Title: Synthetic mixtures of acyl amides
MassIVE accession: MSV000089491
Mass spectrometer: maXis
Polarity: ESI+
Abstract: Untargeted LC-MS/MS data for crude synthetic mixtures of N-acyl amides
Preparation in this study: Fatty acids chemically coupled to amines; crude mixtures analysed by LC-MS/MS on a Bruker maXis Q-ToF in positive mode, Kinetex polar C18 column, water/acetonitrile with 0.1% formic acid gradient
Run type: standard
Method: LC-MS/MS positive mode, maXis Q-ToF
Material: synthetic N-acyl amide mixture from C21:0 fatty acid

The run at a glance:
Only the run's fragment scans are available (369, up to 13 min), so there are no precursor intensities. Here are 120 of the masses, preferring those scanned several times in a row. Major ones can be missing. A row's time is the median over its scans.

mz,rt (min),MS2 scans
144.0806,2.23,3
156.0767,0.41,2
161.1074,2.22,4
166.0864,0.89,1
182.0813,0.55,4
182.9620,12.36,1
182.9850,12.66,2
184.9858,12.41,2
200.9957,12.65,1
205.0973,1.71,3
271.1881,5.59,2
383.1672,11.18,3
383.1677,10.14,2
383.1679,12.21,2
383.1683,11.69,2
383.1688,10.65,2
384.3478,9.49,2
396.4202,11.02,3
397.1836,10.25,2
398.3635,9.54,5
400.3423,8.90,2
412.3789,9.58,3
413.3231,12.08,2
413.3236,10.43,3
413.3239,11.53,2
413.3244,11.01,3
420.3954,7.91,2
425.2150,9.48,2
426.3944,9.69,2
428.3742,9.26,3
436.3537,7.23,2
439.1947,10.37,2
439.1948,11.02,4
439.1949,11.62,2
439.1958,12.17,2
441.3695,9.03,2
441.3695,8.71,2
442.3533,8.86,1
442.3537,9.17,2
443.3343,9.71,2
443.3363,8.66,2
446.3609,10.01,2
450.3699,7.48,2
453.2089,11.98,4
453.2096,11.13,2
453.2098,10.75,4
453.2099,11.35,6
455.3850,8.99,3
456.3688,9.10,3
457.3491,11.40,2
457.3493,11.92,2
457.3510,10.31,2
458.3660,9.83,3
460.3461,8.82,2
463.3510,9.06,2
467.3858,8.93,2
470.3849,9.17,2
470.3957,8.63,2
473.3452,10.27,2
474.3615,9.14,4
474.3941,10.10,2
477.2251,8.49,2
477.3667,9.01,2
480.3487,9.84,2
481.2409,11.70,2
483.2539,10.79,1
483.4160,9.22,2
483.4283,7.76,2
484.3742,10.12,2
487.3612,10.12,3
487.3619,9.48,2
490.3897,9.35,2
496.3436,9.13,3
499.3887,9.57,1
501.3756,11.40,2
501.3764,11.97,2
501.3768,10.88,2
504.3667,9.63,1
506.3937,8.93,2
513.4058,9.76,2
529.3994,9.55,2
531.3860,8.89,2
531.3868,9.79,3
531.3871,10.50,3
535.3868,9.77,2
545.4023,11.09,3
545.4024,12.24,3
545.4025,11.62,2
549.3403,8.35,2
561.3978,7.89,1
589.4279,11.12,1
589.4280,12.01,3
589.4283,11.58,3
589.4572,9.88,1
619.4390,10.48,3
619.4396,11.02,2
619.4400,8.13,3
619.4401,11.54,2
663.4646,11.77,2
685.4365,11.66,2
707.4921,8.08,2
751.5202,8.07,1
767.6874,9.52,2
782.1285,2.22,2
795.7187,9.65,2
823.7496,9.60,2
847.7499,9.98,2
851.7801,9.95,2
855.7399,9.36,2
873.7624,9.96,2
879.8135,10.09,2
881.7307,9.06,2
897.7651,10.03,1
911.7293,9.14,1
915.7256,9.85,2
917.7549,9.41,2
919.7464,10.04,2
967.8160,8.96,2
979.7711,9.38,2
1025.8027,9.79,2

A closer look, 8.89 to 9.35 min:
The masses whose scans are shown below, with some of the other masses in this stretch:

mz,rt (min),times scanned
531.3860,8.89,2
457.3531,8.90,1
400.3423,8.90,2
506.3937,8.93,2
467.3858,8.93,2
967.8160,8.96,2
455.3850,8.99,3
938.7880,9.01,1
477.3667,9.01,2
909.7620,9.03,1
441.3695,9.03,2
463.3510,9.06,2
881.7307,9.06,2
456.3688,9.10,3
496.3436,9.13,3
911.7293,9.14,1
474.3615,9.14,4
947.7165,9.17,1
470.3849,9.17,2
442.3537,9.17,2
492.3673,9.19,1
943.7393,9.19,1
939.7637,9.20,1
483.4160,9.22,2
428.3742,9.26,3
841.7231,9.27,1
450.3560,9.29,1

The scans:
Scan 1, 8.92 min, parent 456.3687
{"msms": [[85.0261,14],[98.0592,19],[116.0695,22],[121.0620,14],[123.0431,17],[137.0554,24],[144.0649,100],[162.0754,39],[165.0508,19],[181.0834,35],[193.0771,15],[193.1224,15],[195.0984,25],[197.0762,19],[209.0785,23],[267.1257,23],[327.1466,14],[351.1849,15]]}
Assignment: Ion C26H50NO5+, likely [M+H]+ of C26H49NO5; structure open. Some main peaks are unassigned, so the spectrum may be mixed.

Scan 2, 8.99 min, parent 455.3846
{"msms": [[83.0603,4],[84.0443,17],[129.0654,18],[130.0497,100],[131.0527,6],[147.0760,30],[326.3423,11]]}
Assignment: Ion formula C26H51N2O4+; adduct and structure open. (p = 1.00). Likely class: Carboxylic acids and derivatives.
Peak assignments: 83.0603 C4H7N2+; 84.0443 C4H6NO+; 129.0654 C5H9N2O2+; 130.0497 C5H8NO3+; 147.0760 C5H11N2O3+; 326.3423 C21H44NO+

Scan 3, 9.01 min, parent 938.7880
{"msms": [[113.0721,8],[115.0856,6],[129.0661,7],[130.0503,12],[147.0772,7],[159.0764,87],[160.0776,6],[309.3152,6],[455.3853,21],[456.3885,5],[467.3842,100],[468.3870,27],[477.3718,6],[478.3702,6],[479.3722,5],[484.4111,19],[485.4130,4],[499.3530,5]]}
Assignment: Small ions: 159.0764 C6H11N2O3+, 129.0661 C5H9N2O2+. No confident formula. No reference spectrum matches.

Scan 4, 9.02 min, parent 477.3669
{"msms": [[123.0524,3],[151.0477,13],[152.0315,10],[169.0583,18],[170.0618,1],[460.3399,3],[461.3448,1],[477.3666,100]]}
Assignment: Ion C26H50N2NaO4+, likely [M+Na]+ of C26H50N2O4; structure open. (p = 0.99).
Candidates for C26H50N2O4 [M+Na]+, with the chance of each: 0.19 5-amino-2-(henicosanoylamino)-5-oxopentanoic acid, CCCCCCCCCCCCCCCCCCCCC(=O)NC(CCC(N)=O)C(=O)O (in silico); 0.81 something else
Peak assignments: 151.0477 C5H8N2NaO2+; 152.0315 C5H7NNaO3+; 169.0583 C5H10N2NaO3+; 460.3399 C26H47NNaO4+; 477.3666 C26H50N2NaO4+ precursor

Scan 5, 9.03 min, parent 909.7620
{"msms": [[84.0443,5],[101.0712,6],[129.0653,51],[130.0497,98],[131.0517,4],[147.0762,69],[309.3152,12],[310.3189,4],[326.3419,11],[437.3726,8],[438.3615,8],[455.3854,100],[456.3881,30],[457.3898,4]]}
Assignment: Appears at about the same time as scan 4, and the two masses fit one molecule, C26H50N2O4, as [M+Na]+ there and [2M+H]+ here. That would make the ion C52H101N4O8+.
Peak assignments: 84.0443 C4H6NO+; 101.0712 C4H9N2O+; 129.0653 C5H9N2O2+; 130.0497 C5H8NO3+; 147.0762 C5H11N2O3+; 309.3152 C21H41O+; 326.3419 C21H44NO+; 437.3726 C26H49N2O3+; 455.3854 C26H51N2O4+

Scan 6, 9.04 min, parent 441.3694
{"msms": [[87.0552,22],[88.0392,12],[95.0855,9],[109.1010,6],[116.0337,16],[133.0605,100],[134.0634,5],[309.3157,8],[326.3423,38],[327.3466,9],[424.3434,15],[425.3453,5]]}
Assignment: Putatively Asn-C21:0 (C25H48N2O4, [M+H]+): C(CCC)CCCCCCCCCCCCCCCCC(=O)NC(CC(N)=O)C(=O)O Branching and double-bond position are not determined by this spectrum.
Peak assignments: 87.0552 C3H7N2O+; 88.0392 C3H6NO2+; 95.0855 C7H11+; 109.1010 C8H13+; 116.0337 C4H6NO3+; 133.0605 C4H9N2O3+; 309.3157 C21H41O+; 326.3423 C21H44NO+

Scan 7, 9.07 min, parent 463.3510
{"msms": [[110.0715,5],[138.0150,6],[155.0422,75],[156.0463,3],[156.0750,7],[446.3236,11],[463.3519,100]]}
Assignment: Elutes with scan 6, and together they fit one molecule, C25H48N2O4, as [M+H]+ there and [M+Na]+ here. So this ion is probably C25H48N2NaO4+.
Candidates for C25H48N2O4 [M+Na]+, with the chance of each: 0.19 Asn-C21:0, CCCCCCCCCCCCCCCCCCCCC(=O)NC(CC(N)=O)C(=O)O (in silico); 0.81 something else
Peak assignments: 138.0150 C4H5NNaO3+; 155.0422 C4H8N2NaO3+; 446.3236 C25H45NNaO4+; 463.3519 C25H48N2NaO4+ precursor

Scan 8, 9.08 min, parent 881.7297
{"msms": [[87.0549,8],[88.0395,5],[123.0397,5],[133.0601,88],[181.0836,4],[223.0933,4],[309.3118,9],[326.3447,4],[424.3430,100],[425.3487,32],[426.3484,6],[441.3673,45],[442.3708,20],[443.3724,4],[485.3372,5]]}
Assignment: Elutes with scan 6, and the two masses fit one molecule, C25H48N2O4, as [M+H]+ there and [2M+H]+ here. So this ion is probably C50H97N4O8+.
Peak assignments: 87.0549 C3H7N2O+; 88.0395 C3H6NO2+; 133.0601 C4H9N2O3+; 424.3430 C25H46NO4+; 441.3673 C25H49N2O4+

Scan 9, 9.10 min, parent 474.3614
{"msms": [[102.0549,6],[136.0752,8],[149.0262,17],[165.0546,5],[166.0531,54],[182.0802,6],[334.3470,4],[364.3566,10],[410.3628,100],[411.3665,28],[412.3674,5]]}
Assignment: Ion C26H52NO4S+, likely [M+H]+ of C26H51NO4S; structure open. (p = 0.99). Likely class: Carboxylic acids and derivatives.
Candidates for C26H51NO4S [M+H]+, with the chance of each: 0.13 CCCCCCCCCCCCCCCCCCCCC(=O)NC(CCS(C)=O)C(=O)O (in silico); 0.87 something else
Peak assignments: 102.0549 C4H8NO2+; 136.0752 C8H10NO+; 149.0262 C5H9O3S+; 165.0546 C9H9O3+; 166.0531 C5H12NO3S+; 182.0802 C9H12NO3+; 334.3470 C23H44N+; 364.3566 C24H46NO+; 410.3628 C25H48NO3+

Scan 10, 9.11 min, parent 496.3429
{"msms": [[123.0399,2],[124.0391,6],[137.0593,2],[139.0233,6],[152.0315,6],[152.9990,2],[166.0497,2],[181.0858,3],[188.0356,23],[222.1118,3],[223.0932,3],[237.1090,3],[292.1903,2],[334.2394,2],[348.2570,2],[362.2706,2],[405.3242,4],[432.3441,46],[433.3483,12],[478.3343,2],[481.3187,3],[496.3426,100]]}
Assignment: Elutes with scan 9, and together they fit one molecule, C26H51NO4S, as [M+H]+ there and [M+Na]+ here. That would make the ion C26H51NNaO4S+.
Candidates for C26H51NO4S [M+Na]+, with the chance of each: 0.22 CCCCCCCCCCCCCCCCCCCCC(=O)NC(CCS(C)=O)C(=O)O (in silico); 0.78 something else
Peak assignments: 124.0391 C6H6NO2+; 137.0593 C8H9O2+; 152.0315 C5H7NNaO3+; 181.0858 C10H13O3+; 188.0356 C5H11NNaO3S+; 223.0932 C10H16NaO4+; 237.1090 C11H18NaO4+; 334.2394 C17H36NO3S+; 348.2570 C18H38NO3S+; 362.2706 C19H40NO3S+; 432.3441 C25H47NNaO3+; 496.3426 C26H51NNaO4S+ precursor

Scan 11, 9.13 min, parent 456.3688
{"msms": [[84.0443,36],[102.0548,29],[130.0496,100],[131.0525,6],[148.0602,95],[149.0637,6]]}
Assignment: Ion formula C26H50NO5+; adduct and structure open. (p = 1.00). Likely class: Carboxylic acids and derivatives.
Peak assignments: 84.0443 C4H6NO+; 102.0548 C4H8NO2+; 130.0496 C5H8NO3+; 148.0602 C5H10NO4+

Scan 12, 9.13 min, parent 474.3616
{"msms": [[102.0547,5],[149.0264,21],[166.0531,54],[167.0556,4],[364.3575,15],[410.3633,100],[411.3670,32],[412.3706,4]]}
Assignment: Ion C26H52NO4S+, likely [M+H]+ of C26H51NO4S; structure open. (p = 0.99).
Candidates for C26H51NO4S [M+H]+, with the chance of each: 0.13 CCCCCCCCCCCCCCCCCCCCC(=O)NC(CCS(C)=O)C(=O)O (in silico); 0.87 something else
Peak assignments: 102.0547 C4H8NO2+; 149.0264 C5H9O3S+; 166.0531 C5H12NO3S+; 364.3575 C24H46NO+; 410.3633 C25H48NO3+

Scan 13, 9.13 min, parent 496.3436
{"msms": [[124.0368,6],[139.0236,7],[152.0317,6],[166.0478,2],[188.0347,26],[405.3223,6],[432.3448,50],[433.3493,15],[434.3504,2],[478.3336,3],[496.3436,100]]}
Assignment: Elutes with scan 9, and the two masses fit one molecule, C26H51NO4S, as [M+H]+ there and [M+Na]+ here. The ion is then C26H51NNaO4S+.
Candidates for C26H51NO4S [M+Na]+, with the chance of each: 0.22 CCCCCCCCCCCCCCCCCCCCC(=O)NC(CCS(C)=O)C(=O)O (in silico); 0.78 something else
Peak assignments: 124.0368 C4H7NNaO2+; 152.0317 C5H7NNaO3+; 166.0478 C6H9NNaO3+; 432.3448 C25H47NNaO3+; 478.3336 C26H49NNaO3S+; 496.3436 C26H51NNaO4S+ precursor

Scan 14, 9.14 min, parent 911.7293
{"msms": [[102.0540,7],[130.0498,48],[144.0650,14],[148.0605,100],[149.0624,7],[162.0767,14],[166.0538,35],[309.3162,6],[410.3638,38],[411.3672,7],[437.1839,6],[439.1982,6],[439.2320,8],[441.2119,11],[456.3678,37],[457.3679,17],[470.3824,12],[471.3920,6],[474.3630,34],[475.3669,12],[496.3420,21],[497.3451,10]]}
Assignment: This mass peaks at the same time as that of scan 1, and the two masses fit one molecule, C26H49NO5, as [M+H]+ there and [2M+H]+ here. So this ion is probably C52H99N2O10+.
Peak assignments: 102.0540 C4H8NO2+; 130.0498 C5H8NO3+; 144.0650 C6H10NO3+; 148.0605 C5H10NO4+; 162.0767 C6H12NO4+; 410.3638 C25H48NO3+; 439.2320 C23H35O8+; 441.2119 C22H33O9+; 456.3678 C26H50NO5+; 457.3679 C30H49O3+; 470.3824 C27H52NO5+; 471.3920 C30H51N2O2+; 496.3420 C31H46NO4+

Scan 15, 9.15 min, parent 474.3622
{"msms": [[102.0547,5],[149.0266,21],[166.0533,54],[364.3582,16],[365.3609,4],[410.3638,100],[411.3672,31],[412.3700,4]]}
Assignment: Ion C26H52NO4S+, likely [M+H]+ of C26H51NO4S; structure open. (p = 0.99). Likely class: Carboxylic acids and derivatives.
Candidates for C26H51NO4S [M+H]+, with the chance of each: 0.13 CCCCCCCCCCCCCCCCCCCCC(=O)NC(CCS(C)=O)C(=O)O (in silico); 0.87 something else
Peak assignments: 102.0547 C4H8NO2+; 149.0266 C5H9O3S+; 166.0533 C5H12NO3S+; 364.3582 C24H46NO+; 410.3638 C25H48NO3+

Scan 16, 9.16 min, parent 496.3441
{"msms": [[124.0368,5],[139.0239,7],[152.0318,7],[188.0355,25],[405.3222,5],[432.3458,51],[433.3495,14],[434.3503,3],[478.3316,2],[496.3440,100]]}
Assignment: Appears at about the same time as scan 9, and together they fit one molecule, C26H51NO4S, as [M+H]+ there and [M+Na]+ here. So this ion is probably C26H51NNaO4S+.
Candidates for C26H51NO4S [M+Na]+, with the chance of each: 0.22 CCCCCCCCCCCCCCCCCCCCC(=O)NC(CCS(C)=O)C(=O)O (in silico); 0.78 something else
Peak assignments: 124.0368 C4H7NNaO2+; 152.0318 C5H7NNaO3+; 188.0355 C5H11NNaO3S+; 432.3458 C25H47NNaO3+; 478.3316 C26H49NNaO3S+; 496.3440 C26H51NNaO4S+ precursor

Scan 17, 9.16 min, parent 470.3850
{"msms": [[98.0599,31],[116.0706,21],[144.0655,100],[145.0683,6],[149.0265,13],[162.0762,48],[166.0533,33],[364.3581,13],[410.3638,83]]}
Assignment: C27H51NO5, [M+H]+, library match (level 2). SMILES CCCCCCCCCCCCCCCCCCCCC(=O)NC(CCCC(=O)O)C(=O)O Branching and double-bond position are not determined by this spectrum.
Peak assignments: 98.0599 C5H8NO+; 116.0706 C5H10NO2+; 144.0655 C6H10NO3+; 162.0762 C6H12NO4+; 364.3581 C24H46NO+; 410.3638 C25H48NO3+

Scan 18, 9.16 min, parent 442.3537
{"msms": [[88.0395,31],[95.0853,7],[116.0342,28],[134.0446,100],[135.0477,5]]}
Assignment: Ion C25H48NO5+, likely [M+H]+ of C25H47NO5; structure open. (p = 1.00).
Candidates for C25H47NO5 [M+H]+, with the chance of each: 0.11 Asp-C21:0, CCCCCCCCCCCCCCCCCCCCC(=O)NC(CC(=O)O)C(=O)O (in silico); 0.89 something else
Peak assignments: 88.0395 C3H6NO2+; 95.0853 C7H11+; 116.0342 C4H6NO3+; 134.0446 C4H8NO4+

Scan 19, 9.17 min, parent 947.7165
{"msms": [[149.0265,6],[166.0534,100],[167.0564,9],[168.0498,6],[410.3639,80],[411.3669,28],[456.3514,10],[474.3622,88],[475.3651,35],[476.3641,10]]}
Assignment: Appears at about the same time as scan 9, and together they fit one molecule, C26H51NO4S, as [M+H]+ there and [2M+H]+ here. So this ion is probably C52H103N2O8S2+.
Peak assignments: 149.0265 C5H9O3S+; 166.0534 C5H12NO3S+; 168.0498 C4H10NO6+; 410.3639 C28H46N2+•; 456.3514 C26H50NO3S+; 474.3622 C26H52NO4S+

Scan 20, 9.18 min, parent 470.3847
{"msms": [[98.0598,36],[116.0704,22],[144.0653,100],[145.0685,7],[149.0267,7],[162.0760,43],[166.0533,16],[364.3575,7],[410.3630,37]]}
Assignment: [M+H]+ of C27H51NO5; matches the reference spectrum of CCCCCCCCCCCCCCCCCCCCC(=O)NC(CCCC(=O)O)C(=O)O. Branching and double-bond position are not determined by this spectrum.
Peak assignments: 98.0598 C5H8NO+; 116.0704 C5H10NO2+; 144.0653 C6H10NO3+; 162.0760 C6H12NO4+; 364.3575 C24H46NO+; 410.3630 C25H48NO3+

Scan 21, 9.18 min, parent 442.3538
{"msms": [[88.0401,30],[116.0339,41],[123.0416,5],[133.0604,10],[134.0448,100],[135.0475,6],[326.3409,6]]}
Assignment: Putatively Asp-C21:0 (C25H47NO5, [M+H]+): CCCCCCCCCCCCCCCCCCCCC(=O)NC(CC(=O)O)C(=O)O The spectrum does not place double bonds or branches.
Peak assignments: 88.0401 C3H6NO2+; 116.0339 C4H6NO3+; 134.0448 C4H8NO4+; 326.3409 C21H44NO+

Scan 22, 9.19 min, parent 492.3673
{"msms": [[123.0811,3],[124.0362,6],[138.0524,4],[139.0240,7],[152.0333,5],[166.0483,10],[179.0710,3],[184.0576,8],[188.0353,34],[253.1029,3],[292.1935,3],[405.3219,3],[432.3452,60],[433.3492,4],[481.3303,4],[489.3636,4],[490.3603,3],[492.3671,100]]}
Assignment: Appears at about the same time as scan 17, and the two masses fit one molecule, C27H51NO5, as [M+H]+ there and [M+Na]+ here. So this ion is probably C27H51NNaO5+.
Candidates for C27H51NO5 [M+Na]+, with the chance of each: 0.11 2-(henicosanoylamino)hexanedioic acid, CCCCCCCCCCCCCCCCCCCCC(=O)NC(CCCC(=O)O)C(=O)O (in silico); 0.03 22-(1-carboxybutylamino)-22-oxodocosanoic acid, CCCC(NC(=O)CCCCCCCCCCCCCCCCCCCCC(=O)O)C(=O)O; 0.03 Glu-C22:0, CCCCCCCCCCCCCCCCCCCCCC(=O)NC(CCC(=O)O)C(=O)O (in silico); 0.83 something else
Peak assignments: 123.0811 C8H11O+; 124.0362 C4H7NNaO2+; 138.0524 C5H9NNaO2+; 152.0333 C7H6NO3+; 179.0710 C10H11O3+; 184.0576 C6H11NNaO4+; 432.3452 C25H47NNaO3+; 492.3671 C27H51NNaO5+ precursor

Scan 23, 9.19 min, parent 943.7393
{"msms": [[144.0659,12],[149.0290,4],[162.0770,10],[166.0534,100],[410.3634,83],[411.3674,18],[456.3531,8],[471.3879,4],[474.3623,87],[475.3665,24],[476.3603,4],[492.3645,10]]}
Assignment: Small ions: 162.0770 C7H8N5+, 144.0659 C6H10NO3+. No confident formula. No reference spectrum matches.

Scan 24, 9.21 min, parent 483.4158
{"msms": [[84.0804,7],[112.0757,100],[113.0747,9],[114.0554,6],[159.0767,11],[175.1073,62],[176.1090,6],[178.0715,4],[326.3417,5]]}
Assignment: Tentatively 2,4-bis(dodecanoylamino)butanoic acid, CCCCCCCCCCCC(=O)NCCC(NC(=O)CCCCCCCCCCC)C(=O)O or a related isomer (C28H54N2O4, [M+H]+). (p = 0.50).
Peak assignments: 84.0804 C5H10N+; 112.0757 C6H10NO+; 114.0554 C5H8NO2+; 159.0767 C6H11N2O3+; 175.1073 C7H15N2O3+; 326.3417 C21H44NO+

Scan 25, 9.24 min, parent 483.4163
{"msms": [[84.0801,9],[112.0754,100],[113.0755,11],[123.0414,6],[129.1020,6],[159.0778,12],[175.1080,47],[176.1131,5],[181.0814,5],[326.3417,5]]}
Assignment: Tentatively 2,4-bis(dodecanoylamino)butanoic acid, CCCCCCCCCCCC(=O)NCCC(NC(=O)CCCCCCCCCCC)C(=O)O or a related isomer (C28H54N2O4, [M+H]+). (p = 0.50).
Peak assignments: 84.0801 C5H10N+; 112.0754 C6H10NO+; 129.1020 C6H13N2O+; 175.1080 C7H15N2O3+; 326.3417 C21H44NO+

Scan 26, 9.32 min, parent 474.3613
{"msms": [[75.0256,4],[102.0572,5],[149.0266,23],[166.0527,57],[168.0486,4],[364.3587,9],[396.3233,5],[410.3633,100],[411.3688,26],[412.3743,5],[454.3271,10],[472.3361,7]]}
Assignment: Ion C26H52NO4S+, likely [M+H]+ of C26H51NO4S; structure open. (p = 0.97).
Candidates for C26H51NO4S [M+H]+, with the chance of each: 0.13 CCCCCCCCCCCCCCCCCCCCC(=O)NC(CCS(C)=O)C(=O)O (in silico); 0.87 something else
Peak assignments: 75.0256 C3H7S+; 149.0266 C5H9O3S+; 166.0527 C5H12NO3S+; 410.3633 C25H48NO3+

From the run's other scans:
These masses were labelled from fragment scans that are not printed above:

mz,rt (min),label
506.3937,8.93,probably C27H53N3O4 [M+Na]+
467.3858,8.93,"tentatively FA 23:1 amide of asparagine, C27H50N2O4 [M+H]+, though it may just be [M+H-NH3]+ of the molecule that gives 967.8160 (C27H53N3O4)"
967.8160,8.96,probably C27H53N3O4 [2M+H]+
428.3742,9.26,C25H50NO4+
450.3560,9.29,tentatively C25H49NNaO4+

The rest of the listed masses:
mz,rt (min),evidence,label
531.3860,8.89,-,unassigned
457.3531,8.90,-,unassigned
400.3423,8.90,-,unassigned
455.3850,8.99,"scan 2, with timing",probably [M+H]+ of the molecule that gives 477.3667 (C26H50N2O4)
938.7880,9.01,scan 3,unassigned
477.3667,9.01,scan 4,probably C26H50N2O4 [M+Na]+
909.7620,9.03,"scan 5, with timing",probably [2M+H]+ of the molecule that gives 477.3667 (C26H50N2O4)
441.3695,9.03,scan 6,"putatively Asn-C21:0 or an isomer, C25H48N2O4 [M+H]+"
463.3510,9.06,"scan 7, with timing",probably [M+Na]+ of the molecule that gives 441.3695 (putatively Asn-C21:0 or an isomer)
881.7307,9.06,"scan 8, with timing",probably [2M+H]+ of the molecule that gives 441.3695 (putatively Asn-C21:0 or an isomer)
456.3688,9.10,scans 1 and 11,probably C26H49NO5 [M+H]+ (the spectrum may be mixed)
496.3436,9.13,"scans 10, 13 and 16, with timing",probably [M+Na]+ of the molecule that gives 474.3615 (C26H51NO4S)
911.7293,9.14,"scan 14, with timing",probably [2M+H]+ of the molecule that gives 456.3688 (C26H49NO5)
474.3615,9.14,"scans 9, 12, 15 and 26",probably C26H51NO4S [M+H]+
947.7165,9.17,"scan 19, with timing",probably [2M+H]+ of the molecule that gives 474.3615 (C26H51NO4S)
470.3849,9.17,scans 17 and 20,"putatively CCCCCCCCCCCCCCCCCCCCC(=O)NC(CCCC(=O)O)C(=O)O or an isomer, C27H51NO5 [M+H]+"
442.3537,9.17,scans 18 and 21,"putatively Asp-C21:0 or an isomer, C25H47NO5 [M+H]+"
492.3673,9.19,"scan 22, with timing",probably [M+Na]+ of the molecule that gives 470.3849 (putatively CCCCCCCCCCCCCCCCCCCCC(=O)NC(CCCC(=O)O)C(=O)O or an isomer)
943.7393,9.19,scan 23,unassigned
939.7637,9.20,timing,probably [2M+H]+ of the molecule that gives 470.3849 (putatively CCCCCCCCCCCCCCCCCCCCC(=O)NC(CCCC(=O)O)C(=O)O or an isomer)
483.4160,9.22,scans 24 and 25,"tentatively 2,4-bis(dodecanoylamino)butanoic acid or an isomer, C28H54N2O4 [M+H]+"
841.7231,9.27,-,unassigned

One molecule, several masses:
- At 9.01 min, 3 masses probably come from one molecule, C26H50N2O4: 477.3667 [M+Na]+, 455.3850 [M+H]+ and 909.7620 [2M+H]+.
- At 9.03 min, 3 masses probably come from one molecule, putatively Asn-C21:0 or an isomer (C25H48N2O4): 441.3695 [M+H]+, 463.3510 [M+Na]+ and 881.7307 [2M+H]+.
- At 9.10 min, 2 masses probably come from one molecule, C26H49NO5: 456.3688 [M+H]+ and 911.7293 [2M+H]+.
- At 9.14 min, 3 masses probably come from one molecule, C26H51NO4S: 474.3615 [M+H]+, 496.3436 [M+Na]+ and 947.7165 [2M+H]+.
- At 9.17 min, 3 masses probably come from one molecule, putatively CCCCCCCCCCCCCCCCCCCCC(=O)NC(CCCC(=O)O)C(=O)O or an isomer (C27H51NO5): 470.3849 [M+H]+, 492.3673 [M+Na]+ and 939.7637 [2M+H]+.